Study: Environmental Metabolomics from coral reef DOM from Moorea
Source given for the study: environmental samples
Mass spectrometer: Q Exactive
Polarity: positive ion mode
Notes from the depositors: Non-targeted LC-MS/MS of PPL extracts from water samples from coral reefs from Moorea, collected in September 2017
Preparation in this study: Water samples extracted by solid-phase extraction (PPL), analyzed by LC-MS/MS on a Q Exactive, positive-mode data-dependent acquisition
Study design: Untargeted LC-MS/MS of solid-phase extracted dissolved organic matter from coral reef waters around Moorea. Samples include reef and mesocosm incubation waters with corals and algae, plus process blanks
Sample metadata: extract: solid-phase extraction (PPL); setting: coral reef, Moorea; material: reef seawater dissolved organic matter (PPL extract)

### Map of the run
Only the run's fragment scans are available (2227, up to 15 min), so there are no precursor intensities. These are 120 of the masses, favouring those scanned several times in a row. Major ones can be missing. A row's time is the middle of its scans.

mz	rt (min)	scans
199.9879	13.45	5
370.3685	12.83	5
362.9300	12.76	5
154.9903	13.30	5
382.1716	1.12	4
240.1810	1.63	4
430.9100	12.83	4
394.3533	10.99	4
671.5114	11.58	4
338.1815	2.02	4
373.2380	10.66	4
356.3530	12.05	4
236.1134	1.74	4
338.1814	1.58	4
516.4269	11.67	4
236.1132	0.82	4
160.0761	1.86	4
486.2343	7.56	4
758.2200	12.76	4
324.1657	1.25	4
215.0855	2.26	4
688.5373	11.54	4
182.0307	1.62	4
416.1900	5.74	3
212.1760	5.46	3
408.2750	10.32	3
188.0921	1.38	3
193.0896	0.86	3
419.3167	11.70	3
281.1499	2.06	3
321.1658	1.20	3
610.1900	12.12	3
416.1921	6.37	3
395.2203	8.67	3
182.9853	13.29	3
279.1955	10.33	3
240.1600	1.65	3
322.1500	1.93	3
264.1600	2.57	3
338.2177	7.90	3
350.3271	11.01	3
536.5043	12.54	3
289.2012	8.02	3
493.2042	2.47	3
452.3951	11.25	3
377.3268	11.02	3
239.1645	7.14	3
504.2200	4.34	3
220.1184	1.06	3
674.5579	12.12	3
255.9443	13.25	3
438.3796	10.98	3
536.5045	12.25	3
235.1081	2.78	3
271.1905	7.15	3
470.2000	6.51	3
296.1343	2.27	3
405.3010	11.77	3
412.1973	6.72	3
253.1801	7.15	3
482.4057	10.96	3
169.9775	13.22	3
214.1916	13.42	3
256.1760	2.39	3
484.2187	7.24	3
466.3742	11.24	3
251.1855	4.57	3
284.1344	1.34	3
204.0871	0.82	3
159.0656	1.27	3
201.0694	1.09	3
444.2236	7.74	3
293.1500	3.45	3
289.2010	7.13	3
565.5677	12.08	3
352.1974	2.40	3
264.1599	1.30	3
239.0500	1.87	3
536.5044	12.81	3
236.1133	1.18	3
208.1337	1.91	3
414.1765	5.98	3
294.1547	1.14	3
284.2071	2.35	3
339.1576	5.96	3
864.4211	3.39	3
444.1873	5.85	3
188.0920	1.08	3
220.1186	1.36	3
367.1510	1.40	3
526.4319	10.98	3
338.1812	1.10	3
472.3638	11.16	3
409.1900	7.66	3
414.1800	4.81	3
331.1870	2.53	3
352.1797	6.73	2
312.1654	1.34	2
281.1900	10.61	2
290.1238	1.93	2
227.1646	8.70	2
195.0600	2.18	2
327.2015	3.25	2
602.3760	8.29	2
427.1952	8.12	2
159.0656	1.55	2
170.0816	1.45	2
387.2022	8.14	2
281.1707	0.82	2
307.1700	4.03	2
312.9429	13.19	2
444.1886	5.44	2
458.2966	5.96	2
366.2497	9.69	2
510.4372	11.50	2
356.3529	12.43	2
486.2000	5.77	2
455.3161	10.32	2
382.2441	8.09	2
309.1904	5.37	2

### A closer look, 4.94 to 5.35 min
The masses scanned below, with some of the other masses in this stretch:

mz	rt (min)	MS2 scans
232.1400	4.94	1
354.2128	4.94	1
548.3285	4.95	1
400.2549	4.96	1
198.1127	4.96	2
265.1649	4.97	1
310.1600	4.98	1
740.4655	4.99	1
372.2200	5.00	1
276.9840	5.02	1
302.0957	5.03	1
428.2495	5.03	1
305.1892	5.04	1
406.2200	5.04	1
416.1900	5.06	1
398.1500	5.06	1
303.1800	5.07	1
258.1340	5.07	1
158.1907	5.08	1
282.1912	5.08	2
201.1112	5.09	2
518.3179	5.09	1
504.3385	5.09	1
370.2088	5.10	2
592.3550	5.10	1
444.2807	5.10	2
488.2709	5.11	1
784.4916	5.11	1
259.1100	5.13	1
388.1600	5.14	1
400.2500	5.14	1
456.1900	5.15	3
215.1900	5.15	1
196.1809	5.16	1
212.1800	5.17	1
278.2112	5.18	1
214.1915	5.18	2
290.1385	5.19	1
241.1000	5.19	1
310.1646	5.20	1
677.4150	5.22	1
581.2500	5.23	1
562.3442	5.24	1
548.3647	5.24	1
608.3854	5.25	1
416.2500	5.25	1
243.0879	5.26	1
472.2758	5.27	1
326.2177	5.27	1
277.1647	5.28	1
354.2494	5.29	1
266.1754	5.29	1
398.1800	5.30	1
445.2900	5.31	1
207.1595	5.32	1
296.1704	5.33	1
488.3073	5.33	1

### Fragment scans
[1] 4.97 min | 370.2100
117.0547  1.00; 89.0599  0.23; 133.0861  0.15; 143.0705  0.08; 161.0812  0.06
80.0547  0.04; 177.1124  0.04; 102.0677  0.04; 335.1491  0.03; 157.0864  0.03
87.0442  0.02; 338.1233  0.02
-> By mass alone: 161.0812 C7H13O4+, 143.0705 C7H11O3+, 133.0861 C6H13O3+, 117.0547 C5H9O3+, 89.0599 C4H9O2+. No confident formula. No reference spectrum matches.

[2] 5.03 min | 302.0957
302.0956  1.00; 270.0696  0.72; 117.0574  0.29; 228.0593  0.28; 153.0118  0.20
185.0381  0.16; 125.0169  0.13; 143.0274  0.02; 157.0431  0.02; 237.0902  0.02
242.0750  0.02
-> Ion C15H16N3O2S+, likely [M+H]+ of C15H15N3O2S; structure open.

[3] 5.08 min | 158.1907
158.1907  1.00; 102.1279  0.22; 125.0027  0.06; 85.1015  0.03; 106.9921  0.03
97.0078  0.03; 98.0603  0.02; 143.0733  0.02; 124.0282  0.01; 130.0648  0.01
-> Losses from the precursor: C4H8 to 102.1279. Ion C10H24N+, likely [M+H]+ of C10H23N; structure open. Likely class: Organonitrogen compounds. A better scan would help confirm this.
Candidates for C10H23N [M+H]+, with the chance of each: Decylamine, CCCCCCCCCCN: 0.23; not listed: 0.77

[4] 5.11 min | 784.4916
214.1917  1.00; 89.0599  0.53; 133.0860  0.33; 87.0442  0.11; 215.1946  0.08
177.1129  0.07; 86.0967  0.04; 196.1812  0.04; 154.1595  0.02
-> Assigned product ions: 177.1129 C8H17O4+, 133.0860 C6H13O3+, 89.0599 C4H9O2+, 87.0442 C4H7O2+. Best ion formula, uncertain: C34H74NO18+.

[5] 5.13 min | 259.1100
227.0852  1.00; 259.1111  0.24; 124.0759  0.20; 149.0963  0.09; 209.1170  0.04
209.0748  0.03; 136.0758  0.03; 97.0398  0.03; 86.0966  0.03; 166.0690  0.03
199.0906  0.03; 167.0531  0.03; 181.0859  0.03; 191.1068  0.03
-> By mass alone: 149.0963 C10H13O+, 124.0759 C7H10NO+. No confident formula. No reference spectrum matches.

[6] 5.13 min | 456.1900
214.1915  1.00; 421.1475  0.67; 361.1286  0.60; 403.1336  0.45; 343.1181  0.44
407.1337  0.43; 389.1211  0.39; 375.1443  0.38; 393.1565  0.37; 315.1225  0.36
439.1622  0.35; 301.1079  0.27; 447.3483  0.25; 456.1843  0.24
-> Best ion formula, uncertain: C22H31KN3O5+. Another ion of the same compound would help confirm this.

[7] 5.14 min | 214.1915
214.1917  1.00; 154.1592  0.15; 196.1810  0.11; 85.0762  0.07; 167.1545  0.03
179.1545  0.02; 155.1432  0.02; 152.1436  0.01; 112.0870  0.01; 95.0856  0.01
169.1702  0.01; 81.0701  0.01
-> Assigned product ions: 196.1810 C11H22N3+, 154.1592 C10H20N+. Ion formula C11H24N3O+; adduct and structure open.

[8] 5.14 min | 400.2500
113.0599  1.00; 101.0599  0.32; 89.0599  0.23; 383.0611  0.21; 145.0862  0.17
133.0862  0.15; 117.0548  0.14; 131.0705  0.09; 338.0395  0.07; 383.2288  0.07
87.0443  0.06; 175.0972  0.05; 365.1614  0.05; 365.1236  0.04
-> By mass alone: 145.0862 C7H13O3+, 133.0862 C6H13O3+, 113.0599 C6H9O2+, 101.0599 C5H9O2+, 89.0599 C4H9O2+. No confident formula. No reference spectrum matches.

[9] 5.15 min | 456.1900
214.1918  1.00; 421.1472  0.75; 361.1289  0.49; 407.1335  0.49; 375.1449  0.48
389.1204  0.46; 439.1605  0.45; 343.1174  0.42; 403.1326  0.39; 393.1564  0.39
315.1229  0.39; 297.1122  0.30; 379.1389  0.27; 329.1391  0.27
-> Best ion formula, uncertain: C22H31KN3O5+. Another ion of the same compound would help confirm this.

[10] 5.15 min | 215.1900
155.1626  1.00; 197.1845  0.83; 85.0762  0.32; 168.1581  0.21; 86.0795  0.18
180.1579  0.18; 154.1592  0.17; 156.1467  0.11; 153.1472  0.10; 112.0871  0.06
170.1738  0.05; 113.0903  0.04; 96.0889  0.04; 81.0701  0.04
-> By mass alone: 154.1592 C10H20N+. No confident formula. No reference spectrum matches.

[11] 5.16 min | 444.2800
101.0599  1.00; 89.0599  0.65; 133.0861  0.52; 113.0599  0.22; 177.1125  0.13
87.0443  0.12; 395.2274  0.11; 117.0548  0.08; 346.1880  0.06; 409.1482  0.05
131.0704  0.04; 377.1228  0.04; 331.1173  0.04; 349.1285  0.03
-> Fragment formulas: 133.0861 C6H13O3+, 113.0599 C6H9O2+, 101.0599 C5H9O2+, 89.0599 C4H9O2+. Tentatively CCOC(=O)CCOCCOCCOCCOCCOCCOCCOCCO or a related isomer (C19H38O10, [M+NH4]+).
Candidates for C19H38O10 [M+NH4]+, with the chance of each: CCOC(=O)CCOCCOCCOCCOCCOCCOCCOCCO: 0.22; COCCOCCOCCOCCOCCOCCOCCOCCC(=O)OC: 0.03; not listed: 0.75

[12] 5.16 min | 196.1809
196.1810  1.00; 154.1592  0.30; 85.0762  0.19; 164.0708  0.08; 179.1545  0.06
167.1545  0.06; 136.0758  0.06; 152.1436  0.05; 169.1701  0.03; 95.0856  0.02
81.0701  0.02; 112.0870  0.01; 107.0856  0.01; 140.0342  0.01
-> Best ion formula, uncertain: C11H22N3+.

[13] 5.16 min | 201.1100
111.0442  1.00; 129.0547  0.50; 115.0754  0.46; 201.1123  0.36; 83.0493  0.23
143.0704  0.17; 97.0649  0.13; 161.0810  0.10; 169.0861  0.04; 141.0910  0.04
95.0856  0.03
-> Assigned product ions: 143.0704 C7H11O3+, 129.0547 C6H9O3+, 115.0754 C6H11O2+, 111.0442 C6H7O2+, 97.0649 C6H9O+, 83.0493 C5H7O+. Ion C10H17O4+, likely [M+H]+ of C10H16O4; structure open.

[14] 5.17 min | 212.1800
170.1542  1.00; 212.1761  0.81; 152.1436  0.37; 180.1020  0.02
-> No confident formula. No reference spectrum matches.

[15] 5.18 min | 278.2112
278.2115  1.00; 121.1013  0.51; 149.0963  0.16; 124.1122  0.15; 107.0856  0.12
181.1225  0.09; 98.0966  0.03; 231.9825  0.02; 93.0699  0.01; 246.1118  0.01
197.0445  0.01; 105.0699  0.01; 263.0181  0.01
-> Assigned product ions: 149.0963 C10H13O+, 124.1122 C8H14N+, 121.1013 C9H13+, 107.0856 C8H11+. Ion formula C17H28NO2+; adduct and structure open.

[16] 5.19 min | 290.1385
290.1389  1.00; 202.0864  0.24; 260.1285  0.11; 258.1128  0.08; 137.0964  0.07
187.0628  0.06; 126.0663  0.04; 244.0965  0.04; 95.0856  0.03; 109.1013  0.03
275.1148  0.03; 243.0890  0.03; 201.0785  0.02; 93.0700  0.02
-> Losses from the precursor: CH2O to 260.1285, CH4O to 258.1128, C2H6O to 244.0965. By mass alone: 137.0964 C9H13O+, 109.1013 C8H13+, 95.0856 C7H11+, 93.0700 C7H9+. Tentative formulas, best first: C16H20NO4+, score 0.56. The first would be C16H19NO4 as [M+H]+. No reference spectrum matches.

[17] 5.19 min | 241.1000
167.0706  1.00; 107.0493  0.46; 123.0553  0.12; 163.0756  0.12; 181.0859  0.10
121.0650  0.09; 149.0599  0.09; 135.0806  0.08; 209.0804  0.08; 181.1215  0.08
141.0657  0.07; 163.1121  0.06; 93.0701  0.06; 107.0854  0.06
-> By mass alone: 141.0657 C6H9N2O2+, 135.0806 C9H11O+, 123.0553 C6H7N2O+, 121.0650 C8H9O+, 107.0493 C7H7O+. No confident formula. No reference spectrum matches.

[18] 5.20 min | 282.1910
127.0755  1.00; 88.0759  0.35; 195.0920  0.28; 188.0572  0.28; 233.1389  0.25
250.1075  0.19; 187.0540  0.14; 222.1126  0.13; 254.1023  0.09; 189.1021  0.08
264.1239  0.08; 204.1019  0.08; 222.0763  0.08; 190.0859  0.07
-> By mass alone: 88.0759 C4H10NO+. Tentative formulas, best first: C12H28NO6+, score 0.22. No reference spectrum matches.

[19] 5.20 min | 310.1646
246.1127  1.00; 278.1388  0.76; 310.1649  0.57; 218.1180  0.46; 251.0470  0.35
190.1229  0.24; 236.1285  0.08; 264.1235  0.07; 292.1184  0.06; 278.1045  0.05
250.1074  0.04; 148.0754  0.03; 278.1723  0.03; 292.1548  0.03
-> Assigned product ions: 278.1388 C15H20NO4+, 246.1127 C14H16NO3+, 218.1180 C13H16NO2+. Ion formula C16H24NO5+; adduct and structure open.

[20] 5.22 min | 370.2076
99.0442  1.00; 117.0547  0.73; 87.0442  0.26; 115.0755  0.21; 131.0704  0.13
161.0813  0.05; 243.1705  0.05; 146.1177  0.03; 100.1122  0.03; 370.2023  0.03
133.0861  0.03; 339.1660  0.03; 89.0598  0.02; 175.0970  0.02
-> Fragment formulas: 117.0547 C5H9O3+, 115.0755 C6H11O2+, 99.0442 C5H7O2+, 87.0442 C4H7O2+. Tentatively COC(=O)CCOCCOCCOCCOCCOCCC(=O)O or a related isomer (C15H28O9, [M+NH4]+). Likely class: Carboxylic acids and derivatives.
Candidates for C15H28O9 [M+NH4]+, with the chance of each: COC(=O)CCOCCOCCOCCOCCOCCC(=O)O: 0.36; COC(=O)CCOCCOCCOCCOCCOCC(=O)OC: 0.16; not listed: 0.48

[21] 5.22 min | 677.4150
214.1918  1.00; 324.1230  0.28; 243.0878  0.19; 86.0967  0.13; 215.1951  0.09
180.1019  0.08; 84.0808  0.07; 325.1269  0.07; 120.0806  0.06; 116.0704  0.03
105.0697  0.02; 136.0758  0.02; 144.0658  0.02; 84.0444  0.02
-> By mass alone: 120.0806 C8H10N+, 86.0967 C5H12N+, 84.0808 C5H10N+. No confident formula. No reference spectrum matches.

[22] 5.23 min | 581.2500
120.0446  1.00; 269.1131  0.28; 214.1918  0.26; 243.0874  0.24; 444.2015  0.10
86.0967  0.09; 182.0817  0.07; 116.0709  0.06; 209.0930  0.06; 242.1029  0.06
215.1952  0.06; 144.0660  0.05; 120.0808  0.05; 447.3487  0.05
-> By mass alone: 144.0660 C6H10NO3+, 116.0709 C5H10NO2+, 86.0967 C5H12N+. No confident formula. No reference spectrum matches.

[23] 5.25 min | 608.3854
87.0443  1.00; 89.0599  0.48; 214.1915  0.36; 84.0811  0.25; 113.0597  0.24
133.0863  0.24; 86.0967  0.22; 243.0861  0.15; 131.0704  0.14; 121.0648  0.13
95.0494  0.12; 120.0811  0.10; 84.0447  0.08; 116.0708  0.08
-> Fragment formulas: 113.0597 C6H9O2+, 89.0599 C4H9O2+, 87.0443 C4H7O2+. Best ion formula, uncertain: C26H58NO14+.

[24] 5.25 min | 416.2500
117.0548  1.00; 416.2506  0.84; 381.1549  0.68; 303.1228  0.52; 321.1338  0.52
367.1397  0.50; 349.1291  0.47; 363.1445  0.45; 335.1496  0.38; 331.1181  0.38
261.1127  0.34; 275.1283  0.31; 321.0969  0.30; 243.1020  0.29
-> Ion formula C17H38NO10+; adduct and structure open. Some main peaks are unassigned, so the spectrum may be mixed.

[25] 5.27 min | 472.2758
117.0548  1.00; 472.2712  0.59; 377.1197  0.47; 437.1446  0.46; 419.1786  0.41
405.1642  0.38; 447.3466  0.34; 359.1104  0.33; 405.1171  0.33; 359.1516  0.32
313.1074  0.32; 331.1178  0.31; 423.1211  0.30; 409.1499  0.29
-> By mass alone: 117.0548 C5H9O3+. No confident formula. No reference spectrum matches.

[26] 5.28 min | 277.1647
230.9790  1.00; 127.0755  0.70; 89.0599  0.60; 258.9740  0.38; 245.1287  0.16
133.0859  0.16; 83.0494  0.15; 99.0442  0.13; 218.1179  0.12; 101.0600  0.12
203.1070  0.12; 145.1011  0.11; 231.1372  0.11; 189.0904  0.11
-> Ion C13H25O6+, likely [M+H]+ of C13H24O6; structure open. A better scan would help confirm this.

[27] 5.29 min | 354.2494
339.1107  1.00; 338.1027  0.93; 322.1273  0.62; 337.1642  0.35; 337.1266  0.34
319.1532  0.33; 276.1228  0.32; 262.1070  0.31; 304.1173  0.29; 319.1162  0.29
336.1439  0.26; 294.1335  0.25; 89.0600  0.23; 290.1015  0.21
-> Ion formula C16H36NO7+; adduct and structure open. A better scan would help confirm this.

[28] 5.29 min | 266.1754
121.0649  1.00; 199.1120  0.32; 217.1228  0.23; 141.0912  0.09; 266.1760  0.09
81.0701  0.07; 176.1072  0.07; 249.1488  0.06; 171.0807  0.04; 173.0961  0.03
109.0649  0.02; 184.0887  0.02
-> Ion formula C15H24NO3+; adduct and structure open.

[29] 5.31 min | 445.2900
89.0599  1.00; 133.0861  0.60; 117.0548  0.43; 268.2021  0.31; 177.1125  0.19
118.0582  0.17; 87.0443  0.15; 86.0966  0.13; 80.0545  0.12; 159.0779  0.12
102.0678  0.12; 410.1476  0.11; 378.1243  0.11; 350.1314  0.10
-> By mass alone: 133.0861 C6H13O3+, 117.0548 C5H9O3+, 89.0599 C4H9O2+, 87.0443 C4H7O2+, 86.0966 C5H12N+. No confident formula. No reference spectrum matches.

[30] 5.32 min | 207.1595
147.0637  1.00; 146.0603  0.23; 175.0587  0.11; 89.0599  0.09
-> Ion formula C10H23O4+; adduct and structure open. A better scan would help confirm this. Some main peaks are unassigned, so the spectrum may be mixed.

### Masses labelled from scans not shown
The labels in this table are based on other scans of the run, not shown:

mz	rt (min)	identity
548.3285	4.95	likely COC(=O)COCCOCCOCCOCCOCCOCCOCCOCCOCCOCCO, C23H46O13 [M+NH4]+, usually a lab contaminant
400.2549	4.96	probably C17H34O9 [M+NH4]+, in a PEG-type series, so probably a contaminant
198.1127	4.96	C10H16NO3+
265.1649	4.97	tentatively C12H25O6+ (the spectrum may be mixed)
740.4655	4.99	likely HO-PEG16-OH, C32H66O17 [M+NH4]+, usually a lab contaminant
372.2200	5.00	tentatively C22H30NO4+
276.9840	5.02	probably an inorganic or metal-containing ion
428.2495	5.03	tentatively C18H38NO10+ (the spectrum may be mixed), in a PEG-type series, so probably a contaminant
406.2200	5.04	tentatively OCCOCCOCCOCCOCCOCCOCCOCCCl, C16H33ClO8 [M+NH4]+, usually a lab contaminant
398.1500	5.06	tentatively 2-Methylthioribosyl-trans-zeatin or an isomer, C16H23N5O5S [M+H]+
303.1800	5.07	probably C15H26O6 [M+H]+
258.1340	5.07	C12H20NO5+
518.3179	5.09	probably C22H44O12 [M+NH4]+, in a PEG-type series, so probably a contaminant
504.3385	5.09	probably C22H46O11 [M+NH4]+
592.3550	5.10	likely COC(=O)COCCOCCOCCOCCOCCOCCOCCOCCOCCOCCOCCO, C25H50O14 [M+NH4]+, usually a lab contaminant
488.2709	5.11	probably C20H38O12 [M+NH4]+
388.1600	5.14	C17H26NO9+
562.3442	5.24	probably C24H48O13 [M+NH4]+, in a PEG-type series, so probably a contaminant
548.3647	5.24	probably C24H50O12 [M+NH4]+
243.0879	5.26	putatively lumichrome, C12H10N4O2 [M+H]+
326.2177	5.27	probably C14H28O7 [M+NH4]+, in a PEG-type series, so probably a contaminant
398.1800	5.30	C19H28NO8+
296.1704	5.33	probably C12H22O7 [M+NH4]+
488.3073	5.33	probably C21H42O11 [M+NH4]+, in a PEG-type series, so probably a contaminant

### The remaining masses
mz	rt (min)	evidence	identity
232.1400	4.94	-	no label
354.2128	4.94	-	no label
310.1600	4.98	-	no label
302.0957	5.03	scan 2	probably C15H15N3O2S [M+H]+
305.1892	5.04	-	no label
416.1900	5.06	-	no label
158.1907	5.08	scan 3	probably C10H23N [M+H]+
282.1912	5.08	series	probably an ethoxylated polymer, one of a series with steps of C2H4O
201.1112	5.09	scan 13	probably C10H16O4 [M+H]+
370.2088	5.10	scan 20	tentatively COC(=O)CCOCCOCCOCCOCCOCCC(=O)O or an isomer, C15H28O9 [M+NH4]+, usually a lab contaminant
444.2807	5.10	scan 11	tentatively CCOC(=O)CCOCCOCCOCCOCCOCCOCCOCCO or an isomer, C19H38O10 [M+NH4]+, usually a lab contaminant
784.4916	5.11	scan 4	tentatively C34H74NO18+, in a PEG-type series, so probably a contaminant
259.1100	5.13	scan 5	no label
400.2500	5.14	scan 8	no label
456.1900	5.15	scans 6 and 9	tentatively C22H31KN3O5+
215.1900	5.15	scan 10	no label
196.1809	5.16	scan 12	tentatively C11H22N3+
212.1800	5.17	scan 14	no label
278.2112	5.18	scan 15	C17H28NO2+
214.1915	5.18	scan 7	C11H24N3O+
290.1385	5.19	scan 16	no label
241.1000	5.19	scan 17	no label
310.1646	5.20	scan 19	C16H24NO5+
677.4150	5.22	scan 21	no label
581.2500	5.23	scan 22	no label
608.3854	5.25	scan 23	tentatively C26H58NO14+, in a PEG-type series, so probably a contaminant
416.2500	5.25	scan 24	probably C17H38NO10+ (the spectrum may be mixed)
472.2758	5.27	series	probably an ethoxylated polymer, one of a series with steps of C2H4O
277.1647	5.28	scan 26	probably C13H24O6 [M+H]+
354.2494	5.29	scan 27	probably C16H36NO7+
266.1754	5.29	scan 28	C15H24NO3+
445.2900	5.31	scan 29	no label
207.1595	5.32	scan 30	probably C10H23O4+ (the spectrum may be mixed)